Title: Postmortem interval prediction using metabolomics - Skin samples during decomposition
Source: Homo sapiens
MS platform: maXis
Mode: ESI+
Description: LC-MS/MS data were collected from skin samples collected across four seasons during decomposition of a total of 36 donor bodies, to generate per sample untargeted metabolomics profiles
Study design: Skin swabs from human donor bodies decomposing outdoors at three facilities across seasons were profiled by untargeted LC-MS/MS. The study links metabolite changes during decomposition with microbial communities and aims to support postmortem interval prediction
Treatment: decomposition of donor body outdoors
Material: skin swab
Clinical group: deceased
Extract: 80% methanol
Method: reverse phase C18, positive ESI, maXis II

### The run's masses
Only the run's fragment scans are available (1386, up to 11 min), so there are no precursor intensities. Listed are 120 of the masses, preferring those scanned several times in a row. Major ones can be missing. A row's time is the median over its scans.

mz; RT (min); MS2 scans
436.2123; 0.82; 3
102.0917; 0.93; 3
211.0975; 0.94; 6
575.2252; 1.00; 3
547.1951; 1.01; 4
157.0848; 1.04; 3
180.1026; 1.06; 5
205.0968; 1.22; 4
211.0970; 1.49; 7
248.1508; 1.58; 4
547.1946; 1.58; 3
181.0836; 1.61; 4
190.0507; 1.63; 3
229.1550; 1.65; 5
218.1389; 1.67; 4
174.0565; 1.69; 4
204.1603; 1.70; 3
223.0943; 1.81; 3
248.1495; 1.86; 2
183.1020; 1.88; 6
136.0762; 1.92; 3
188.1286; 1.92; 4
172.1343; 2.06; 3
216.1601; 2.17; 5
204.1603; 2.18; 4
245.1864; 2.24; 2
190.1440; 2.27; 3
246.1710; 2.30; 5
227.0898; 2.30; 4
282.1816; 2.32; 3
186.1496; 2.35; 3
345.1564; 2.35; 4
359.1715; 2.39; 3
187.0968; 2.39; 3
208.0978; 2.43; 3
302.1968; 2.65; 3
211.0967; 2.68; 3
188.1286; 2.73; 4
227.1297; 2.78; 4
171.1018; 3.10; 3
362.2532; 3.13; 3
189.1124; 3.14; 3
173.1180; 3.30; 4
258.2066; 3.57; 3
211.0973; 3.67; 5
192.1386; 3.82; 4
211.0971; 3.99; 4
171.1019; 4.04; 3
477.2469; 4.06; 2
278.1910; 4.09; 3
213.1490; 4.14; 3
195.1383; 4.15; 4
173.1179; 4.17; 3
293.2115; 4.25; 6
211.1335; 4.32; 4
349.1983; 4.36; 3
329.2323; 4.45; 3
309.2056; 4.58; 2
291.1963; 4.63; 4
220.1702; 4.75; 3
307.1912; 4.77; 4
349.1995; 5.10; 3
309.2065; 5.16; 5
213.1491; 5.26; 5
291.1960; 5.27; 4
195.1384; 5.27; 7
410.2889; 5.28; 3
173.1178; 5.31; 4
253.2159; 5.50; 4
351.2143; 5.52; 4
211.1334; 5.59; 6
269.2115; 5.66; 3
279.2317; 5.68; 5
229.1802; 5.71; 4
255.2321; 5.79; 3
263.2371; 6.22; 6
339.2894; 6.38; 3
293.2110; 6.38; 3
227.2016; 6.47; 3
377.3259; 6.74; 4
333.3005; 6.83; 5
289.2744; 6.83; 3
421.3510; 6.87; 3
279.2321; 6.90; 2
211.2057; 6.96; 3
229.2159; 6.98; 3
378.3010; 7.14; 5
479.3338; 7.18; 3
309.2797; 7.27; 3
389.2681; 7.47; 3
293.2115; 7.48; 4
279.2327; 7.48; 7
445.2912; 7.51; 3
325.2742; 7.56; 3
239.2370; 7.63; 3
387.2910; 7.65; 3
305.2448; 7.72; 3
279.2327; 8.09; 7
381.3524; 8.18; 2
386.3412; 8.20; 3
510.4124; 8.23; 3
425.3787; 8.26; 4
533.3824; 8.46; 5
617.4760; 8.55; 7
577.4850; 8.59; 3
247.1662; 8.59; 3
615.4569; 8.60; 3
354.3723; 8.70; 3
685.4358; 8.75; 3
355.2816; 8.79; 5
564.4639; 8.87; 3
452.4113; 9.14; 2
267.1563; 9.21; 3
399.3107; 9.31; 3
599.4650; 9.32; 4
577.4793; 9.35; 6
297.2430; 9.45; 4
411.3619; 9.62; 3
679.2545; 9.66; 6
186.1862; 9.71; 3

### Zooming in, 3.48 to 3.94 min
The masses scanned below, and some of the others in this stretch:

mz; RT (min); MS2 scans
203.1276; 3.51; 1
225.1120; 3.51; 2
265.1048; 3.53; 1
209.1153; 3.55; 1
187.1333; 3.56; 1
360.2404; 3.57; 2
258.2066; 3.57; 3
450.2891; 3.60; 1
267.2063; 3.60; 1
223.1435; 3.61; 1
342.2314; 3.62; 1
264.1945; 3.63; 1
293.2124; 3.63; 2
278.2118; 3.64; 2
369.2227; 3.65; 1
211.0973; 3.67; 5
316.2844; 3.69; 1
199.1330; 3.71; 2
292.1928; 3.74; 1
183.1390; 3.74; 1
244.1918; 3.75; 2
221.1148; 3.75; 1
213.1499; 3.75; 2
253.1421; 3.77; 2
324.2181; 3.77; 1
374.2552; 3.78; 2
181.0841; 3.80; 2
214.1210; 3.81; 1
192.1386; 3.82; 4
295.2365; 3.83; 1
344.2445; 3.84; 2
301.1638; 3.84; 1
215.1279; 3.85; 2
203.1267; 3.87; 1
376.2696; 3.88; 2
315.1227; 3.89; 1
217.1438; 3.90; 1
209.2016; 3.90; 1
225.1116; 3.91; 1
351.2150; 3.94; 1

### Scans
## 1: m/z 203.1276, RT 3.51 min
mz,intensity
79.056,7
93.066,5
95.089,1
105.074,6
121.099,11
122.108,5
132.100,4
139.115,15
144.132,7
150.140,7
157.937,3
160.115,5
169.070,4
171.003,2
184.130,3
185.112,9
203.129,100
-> Ion C10H19O4+, likely [M+H]+ of C10H18O4; structure open.

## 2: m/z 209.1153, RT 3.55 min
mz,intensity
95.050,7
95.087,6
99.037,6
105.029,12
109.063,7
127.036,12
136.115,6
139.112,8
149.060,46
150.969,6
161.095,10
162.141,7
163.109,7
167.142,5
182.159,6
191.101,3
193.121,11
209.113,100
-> Tentative formulas, best first: C12H17O3+, score 0.82. If right, neutral C12H16O3, [M+H]+. Assuming C12H17O3+: fragment formulas: 161.095 C11H13O+, 149.060 C9H9O2+, 139.112 C9H15O+, 95.087 C7H11+, 95.050 C6H7O+.

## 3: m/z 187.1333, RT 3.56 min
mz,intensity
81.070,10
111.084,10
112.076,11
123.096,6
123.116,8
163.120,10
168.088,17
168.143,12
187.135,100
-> Ion formula probably C10H19O3+.

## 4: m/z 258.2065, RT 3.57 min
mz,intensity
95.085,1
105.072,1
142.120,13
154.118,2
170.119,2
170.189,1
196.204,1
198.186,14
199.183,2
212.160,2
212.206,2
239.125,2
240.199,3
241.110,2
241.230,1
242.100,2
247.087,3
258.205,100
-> Ion formula probably C14H28NO3+.

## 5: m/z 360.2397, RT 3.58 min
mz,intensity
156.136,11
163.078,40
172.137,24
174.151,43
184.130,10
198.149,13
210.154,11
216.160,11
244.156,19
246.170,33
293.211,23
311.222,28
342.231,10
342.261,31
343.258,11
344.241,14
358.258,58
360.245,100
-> Mass differences fit H2O to 342.231. Low-mass fragments fit 174.151 C9H20NO2+.

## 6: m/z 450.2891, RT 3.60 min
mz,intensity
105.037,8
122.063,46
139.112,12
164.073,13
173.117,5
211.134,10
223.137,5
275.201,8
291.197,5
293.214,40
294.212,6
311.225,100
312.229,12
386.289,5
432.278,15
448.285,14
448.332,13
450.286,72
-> Mass differences fit H2O to 432.278. Tentative formulas, best first: C22H44NO6S+, score 0.11.

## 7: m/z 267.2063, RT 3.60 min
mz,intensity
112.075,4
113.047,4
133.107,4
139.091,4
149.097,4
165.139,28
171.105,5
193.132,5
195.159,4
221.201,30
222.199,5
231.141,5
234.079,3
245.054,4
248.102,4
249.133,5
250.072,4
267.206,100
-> Ion formula probably C15H27N2O2+.
Peak assignments: 267.206 precursor; 221.201 C14H25N2+ (loss of CH2O2); 193.132 C11H17N2O+ (loss of C4H10O); 165.139 C10H17N2+ (loss of C5H10O2); 149.097 C10H13O+ (loss of C5H14N2O); 112.075 C6H10NO+ (loss of C9H17NO)

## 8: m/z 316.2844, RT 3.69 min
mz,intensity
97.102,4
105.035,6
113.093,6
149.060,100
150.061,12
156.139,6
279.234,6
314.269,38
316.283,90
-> Ion formula probably C18H38NO3+.

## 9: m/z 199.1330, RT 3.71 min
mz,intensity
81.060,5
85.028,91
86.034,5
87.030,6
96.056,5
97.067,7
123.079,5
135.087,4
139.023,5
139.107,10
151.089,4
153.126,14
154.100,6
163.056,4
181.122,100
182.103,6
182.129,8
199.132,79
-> Ion C11H19O3+, likely [M+H]+ of C11H18O3; structure open.
Peak assignments: 199.132 precursor; 181.122 C11H17O2+ (loss of H2O); 153.126 C10H17O+ (loss of CH2O2); 123.079 C8H11O+ (loss of C3H8O2); 85.028 C4H5O2+ (loss of C7H14O)
Structure candidates for C11H18O3 [M+H]+, most likely first: 4-(4-methylcyclohexyl)-4-oxobutanoic acid, CC1CCC(C(=O)CCC(=O)O)CC1 0.13; 2-hexyl-6-methyl-1,3-dioxin-4-one, CCCCCCC1OC(=O)C=C(C)O1 0.07; CCCCCC(=O)CC1CCC(=O)O1 (in silico) 0.03; something else 0.77

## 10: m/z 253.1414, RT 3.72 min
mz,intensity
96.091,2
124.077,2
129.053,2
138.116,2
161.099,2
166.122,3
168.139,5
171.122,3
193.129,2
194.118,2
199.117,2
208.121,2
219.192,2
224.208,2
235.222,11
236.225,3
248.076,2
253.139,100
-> Ion formula probably C12H22NaO4+. Another ion of the same compound would help confirm this.

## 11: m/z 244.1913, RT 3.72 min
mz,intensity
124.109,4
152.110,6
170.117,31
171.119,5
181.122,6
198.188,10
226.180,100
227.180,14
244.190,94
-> Ion formula probably C13H26NO3+. A better scan would help confirm this.
Peak assignments: 244.190 precursor; 226.180 C13H24NO2+ (loss of H2O); 181.122 C11H17O2+; 170.117 C9H16NO2+ (loss of C4H10O)

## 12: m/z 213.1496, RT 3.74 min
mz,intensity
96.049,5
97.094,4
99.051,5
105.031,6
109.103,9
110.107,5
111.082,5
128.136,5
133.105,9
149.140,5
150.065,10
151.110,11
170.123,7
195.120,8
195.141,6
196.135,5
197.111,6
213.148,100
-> Ion formula probably C12H21O3+. A better scan would help confirm this.

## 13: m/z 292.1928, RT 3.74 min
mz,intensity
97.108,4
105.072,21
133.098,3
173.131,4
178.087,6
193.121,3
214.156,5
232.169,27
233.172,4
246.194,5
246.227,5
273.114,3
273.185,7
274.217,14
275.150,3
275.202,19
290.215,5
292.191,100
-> Ion formula probably C17H26NO3+. A better scan would help confirm this.

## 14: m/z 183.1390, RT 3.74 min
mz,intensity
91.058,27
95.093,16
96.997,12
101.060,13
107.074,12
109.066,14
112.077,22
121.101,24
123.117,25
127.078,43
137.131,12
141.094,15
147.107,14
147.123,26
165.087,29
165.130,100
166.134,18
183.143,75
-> Mass differences fit H2O to 165.130, C3H6 to 141.094, C4H8 to 127.078, C2H4O2 to 123.117. Low-mass fragments fit 123.117 C9H15+, 109.066 C7H9O+.

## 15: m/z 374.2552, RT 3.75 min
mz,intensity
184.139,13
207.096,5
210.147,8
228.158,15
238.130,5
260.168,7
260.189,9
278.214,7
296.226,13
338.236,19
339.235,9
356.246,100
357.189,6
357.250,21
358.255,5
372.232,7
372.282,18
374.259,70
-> Mass differences fit H2O to 356.246, 2 H2O to 338.236. Tentative formulas, best first: C19H36NO6+, score 0.64. If right, neutral C19H35NO6, [M+H]+. Assuming C19H36NO6+: peaks explained: 356.246 C19H34NO5+, 338.236 C19H32NO4+, 296.226 C17H30NO3+, 278.214 C17H28NO2+, 238.130 C9H20NO6+, 228.158 C12H22NO3+, 210.147 C12H20NO2+.

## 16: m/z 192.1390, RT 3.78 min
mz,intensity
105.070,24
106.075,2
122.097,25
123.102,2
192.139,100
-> Ion C12H18NO+, likely [M+H]+ of C12H17NO; structure open.
Peak assignments: 192.139 precursor; 122.097 C8H12N+ (loss of C4H6O); 105.070 C8H9+ (loss of C4H9NO)
Structure candidates for C12H17NO [M+H]+, most likely first: N-Phenethylisobutyramide, CC(C)C(=O)NCCc1ccccc1 0.24; C4 0 N-Acyl 2-phenylethylamine, CCCC(=O)NCCc1ccccc1 0.13; something else 0.63

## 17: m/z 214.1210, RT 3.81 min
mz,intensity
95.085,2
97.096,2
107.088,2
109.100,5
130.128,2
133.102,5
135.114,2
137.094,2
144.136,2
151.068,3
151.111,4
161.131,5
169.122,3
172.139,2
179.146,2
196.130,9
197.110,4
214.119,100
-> Comes out with scan 16, and together they fit one molecule, C12H17NO, as [M+H]+ there and [M+Na]+ here. The ion is then C12H17NNaO+.

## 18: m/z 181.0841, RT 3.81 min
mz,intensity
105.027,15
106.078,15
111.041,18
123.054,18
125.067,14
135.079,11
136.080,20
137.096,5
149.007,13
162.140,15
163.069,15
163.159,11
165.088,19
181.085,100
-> Ion formula probably C10H13O3+. A better scan would help confirm this.

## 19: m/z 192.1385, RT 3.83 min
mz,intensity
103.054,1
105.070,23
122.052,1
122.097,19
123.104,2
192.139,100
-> Ion C12H18NO+, likely [M+H]+ of C12H17NO; structure open.
Peak assignments: 192.139 precursor; 122.097 C8H12N+ (loss of C4H6O); 105.070 C8H9+ (loss of C4H9NO); 103.054 C8H7+ (loss of C4H11NO)
Structure candidates for C12H17NO [M+H]+, most likely first: N-Phenethylisobutyramide, CC(C)C(=O)NCCc1ccccc1 0.24; C4 0 N-Acyl 2-phenylethylamine, CCCC(=O)NCCc1ccccc1 0.13; something else 0.63

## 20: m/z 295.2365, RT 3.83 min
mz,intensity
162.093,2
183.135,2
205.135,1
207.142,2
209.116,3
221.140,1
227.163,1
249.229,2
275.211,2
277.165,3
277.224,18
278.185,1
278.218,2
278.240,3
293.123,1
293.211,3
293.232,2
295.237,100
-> Ion formula probably C17H31N2O2+.

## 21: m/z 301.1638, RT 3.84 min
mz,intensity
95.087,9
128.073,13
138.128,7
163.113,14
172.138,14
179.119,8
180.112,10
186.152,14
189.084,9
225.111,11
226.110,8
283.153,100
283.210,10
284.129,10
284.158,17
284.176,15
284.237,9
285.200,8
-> Mass differences fit H2O to 283.153. Low-mass fragments fit 138.128 C9H16N+, 95.087 C7H11+. Tentative formulas, best first: C16H21N4O2+, score 0.23.

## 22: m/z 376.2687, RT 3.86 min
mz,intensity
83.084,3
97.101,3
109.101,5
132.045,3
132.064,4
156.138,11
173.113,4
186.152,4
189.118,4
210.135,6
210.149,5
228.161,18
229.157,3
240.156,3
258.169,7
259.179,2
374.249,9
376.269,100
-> Low-mass fragments fit 97.101 C7H13+, 83.084 C6H11+.

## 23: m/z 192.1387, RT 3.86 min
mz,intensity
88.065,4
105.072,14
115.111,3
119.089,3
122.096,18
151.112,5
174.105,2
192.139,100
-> Ion C12H18NO+, likely [M+H]+ of C12H17NO; structure open.
Peak assignments: 192.139 precursor; 151.112 C10H15O+ (loss of C2H3N); 122.096 C8H12N+ (loss of C4H6O); 115.111 C7H15O+ (loss of C5H3N); 105.072 C8H9+ (loss of C4H9NO)
Structure candidates for C12H17NO [M+H]+, most likely first: N-Phenethylisobutyramide, CC(C)C(=O)NCCc1ccccc1 0.10; C4 0 N-Acyl 2-phenylethylamine, CCCC(=O)NCCc1ccccc1 0.03; something else 0.87

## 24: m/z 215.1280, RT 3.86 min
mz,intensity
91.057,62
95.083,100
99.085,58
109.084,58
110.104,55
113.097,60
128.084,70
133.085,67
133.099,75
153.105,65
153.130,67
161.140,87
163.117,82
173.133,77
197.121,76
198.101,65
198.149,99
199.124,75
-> Ion formula C11H19O4+; adduct and structure open. A better scan would help confirm this.

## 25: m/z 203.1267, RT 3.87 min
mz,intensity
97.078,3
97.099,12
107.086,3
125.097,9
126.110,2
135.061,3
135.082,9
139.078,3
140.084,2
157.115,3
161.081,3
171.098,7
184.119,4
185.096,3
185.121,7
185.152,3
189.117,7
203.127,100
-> Ion formula C10H19O4+; adduct and structure open. A better scan would help confirm this.

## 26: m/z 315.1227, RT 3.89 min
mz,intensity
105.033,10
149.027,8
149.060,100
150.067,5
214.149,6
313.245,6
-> Tentatively Diethylene glycol dibenzoate, O=C(OCCOCCOC(=O)c1ccccc1)c1ccccc1 or a related isomer (C18H18O5, [M+H]+).
Peak assignments: 149.060 C9H9O2+ (loss of C9H10O3); 105.033 C7H5O+
Structure candidates for C18H18O5 [M+H]+, most likely first: Diethylene glycol dibenzoate, O=C(OCCOCCOC(=O)c1ccccc1)c1ccccc1 0.43; something else 0.57

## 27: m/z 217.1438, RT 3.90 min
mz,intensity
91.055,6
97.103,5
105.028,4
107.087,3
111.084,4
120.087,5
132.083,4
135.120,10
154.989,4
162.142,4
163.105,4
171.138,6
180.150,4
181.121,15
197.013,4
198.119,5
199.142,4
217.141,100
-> Ion formula probably C11H21O4+. A better scan would help confirm this.

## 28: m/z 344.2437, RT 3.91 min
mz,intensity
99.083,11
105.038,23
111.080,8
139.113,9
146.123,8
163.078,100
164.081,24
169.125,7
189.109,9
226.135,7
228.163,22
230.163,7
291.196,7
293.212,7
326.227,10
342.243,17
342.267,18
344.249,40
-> Ion formula probably C18H34NO5+. This spectrum alone may not be enough to confirm it. Much of the strong signal is not assigned to this ion.

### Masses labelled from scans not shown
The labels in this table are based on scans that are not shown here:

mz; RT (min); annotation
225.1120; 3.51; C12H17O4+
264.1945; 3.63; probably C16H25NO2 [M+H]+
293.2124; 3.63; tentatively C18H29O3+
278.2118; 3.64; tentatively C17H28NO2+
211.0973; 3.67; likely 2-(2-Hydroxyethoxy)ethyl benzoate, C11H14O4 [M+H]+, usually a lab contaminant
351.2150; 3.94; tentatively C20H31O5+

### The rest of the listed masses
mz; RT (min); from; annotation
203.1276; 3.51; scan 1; probably C10H18O4 [M+H]+
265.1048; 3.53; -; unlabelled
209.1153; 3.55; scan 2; unlabelled
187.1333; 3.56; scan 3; tentatively C10H19O3+
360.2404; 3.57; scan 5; unlabelled
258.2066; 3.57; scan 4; tentatively C14H28NO3+
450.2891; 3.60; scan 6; unlabelled
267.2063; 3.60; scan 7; tentatively C15H27N2O2+
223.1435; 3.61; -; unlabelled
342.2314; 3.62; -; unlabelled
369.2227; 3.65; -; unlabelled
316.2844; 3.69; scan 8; tentatively C18H38NO3+
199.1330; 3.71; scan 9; probably C11H18O3 [M+H]+
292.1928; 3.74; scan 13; tentatively C17H26NO3+
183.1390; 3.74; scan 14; unlabelled
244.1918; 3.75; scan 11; tentatively C13H26NO3+
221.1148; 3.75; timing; probably [M+Na]+ of the molecule that gives 199.1330 (C11H18O3)
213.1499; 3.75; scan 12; tentatively C12H21O3+
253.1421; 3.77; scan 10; tentatively C12H22NaO4+
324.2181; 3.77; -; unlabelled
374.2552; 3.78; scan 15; unlabelled
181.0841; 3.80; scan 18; tentatively C10H13O3+
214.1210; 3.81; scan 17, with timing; probably [M+Na]+ of the molecule that gives 192.1386 (C12H17NO)
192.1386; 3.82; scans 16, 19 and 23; probably C12H17NO [M+H]+
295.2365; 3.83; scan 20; tentatively C17H31N2O2+
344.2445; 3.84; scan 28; tentatively C18H34NO5+ (the spectrum may be mixed)
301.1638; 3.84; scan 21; unlabelled
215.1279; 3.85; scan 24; probably C11H19O4+
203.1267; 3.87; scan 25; probably C10H19O4+
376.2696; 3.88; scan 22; unlabelled
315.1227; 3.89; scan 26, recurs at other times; tentatively Diethylene glycol dibenzoate or an isomer, C18H18O5 [M+H]+, usually a lab contaminant (perhaps background, or a peak's tail)
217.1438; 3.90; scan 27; tentatively C11H21O4+
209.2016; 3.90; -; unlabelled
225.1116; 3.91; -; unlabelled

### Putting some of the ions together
- At 3.71 min, 2 masses probably come from one molecule, C11H18O3: 199.1330 [M+H]+ and 221.1148 [M+Na]+.
- At 3.82 min, 2 masses probably come from one molecule, C12H17NO: 192.1386 [M+H]+ and 214.1210 [M+Na]+.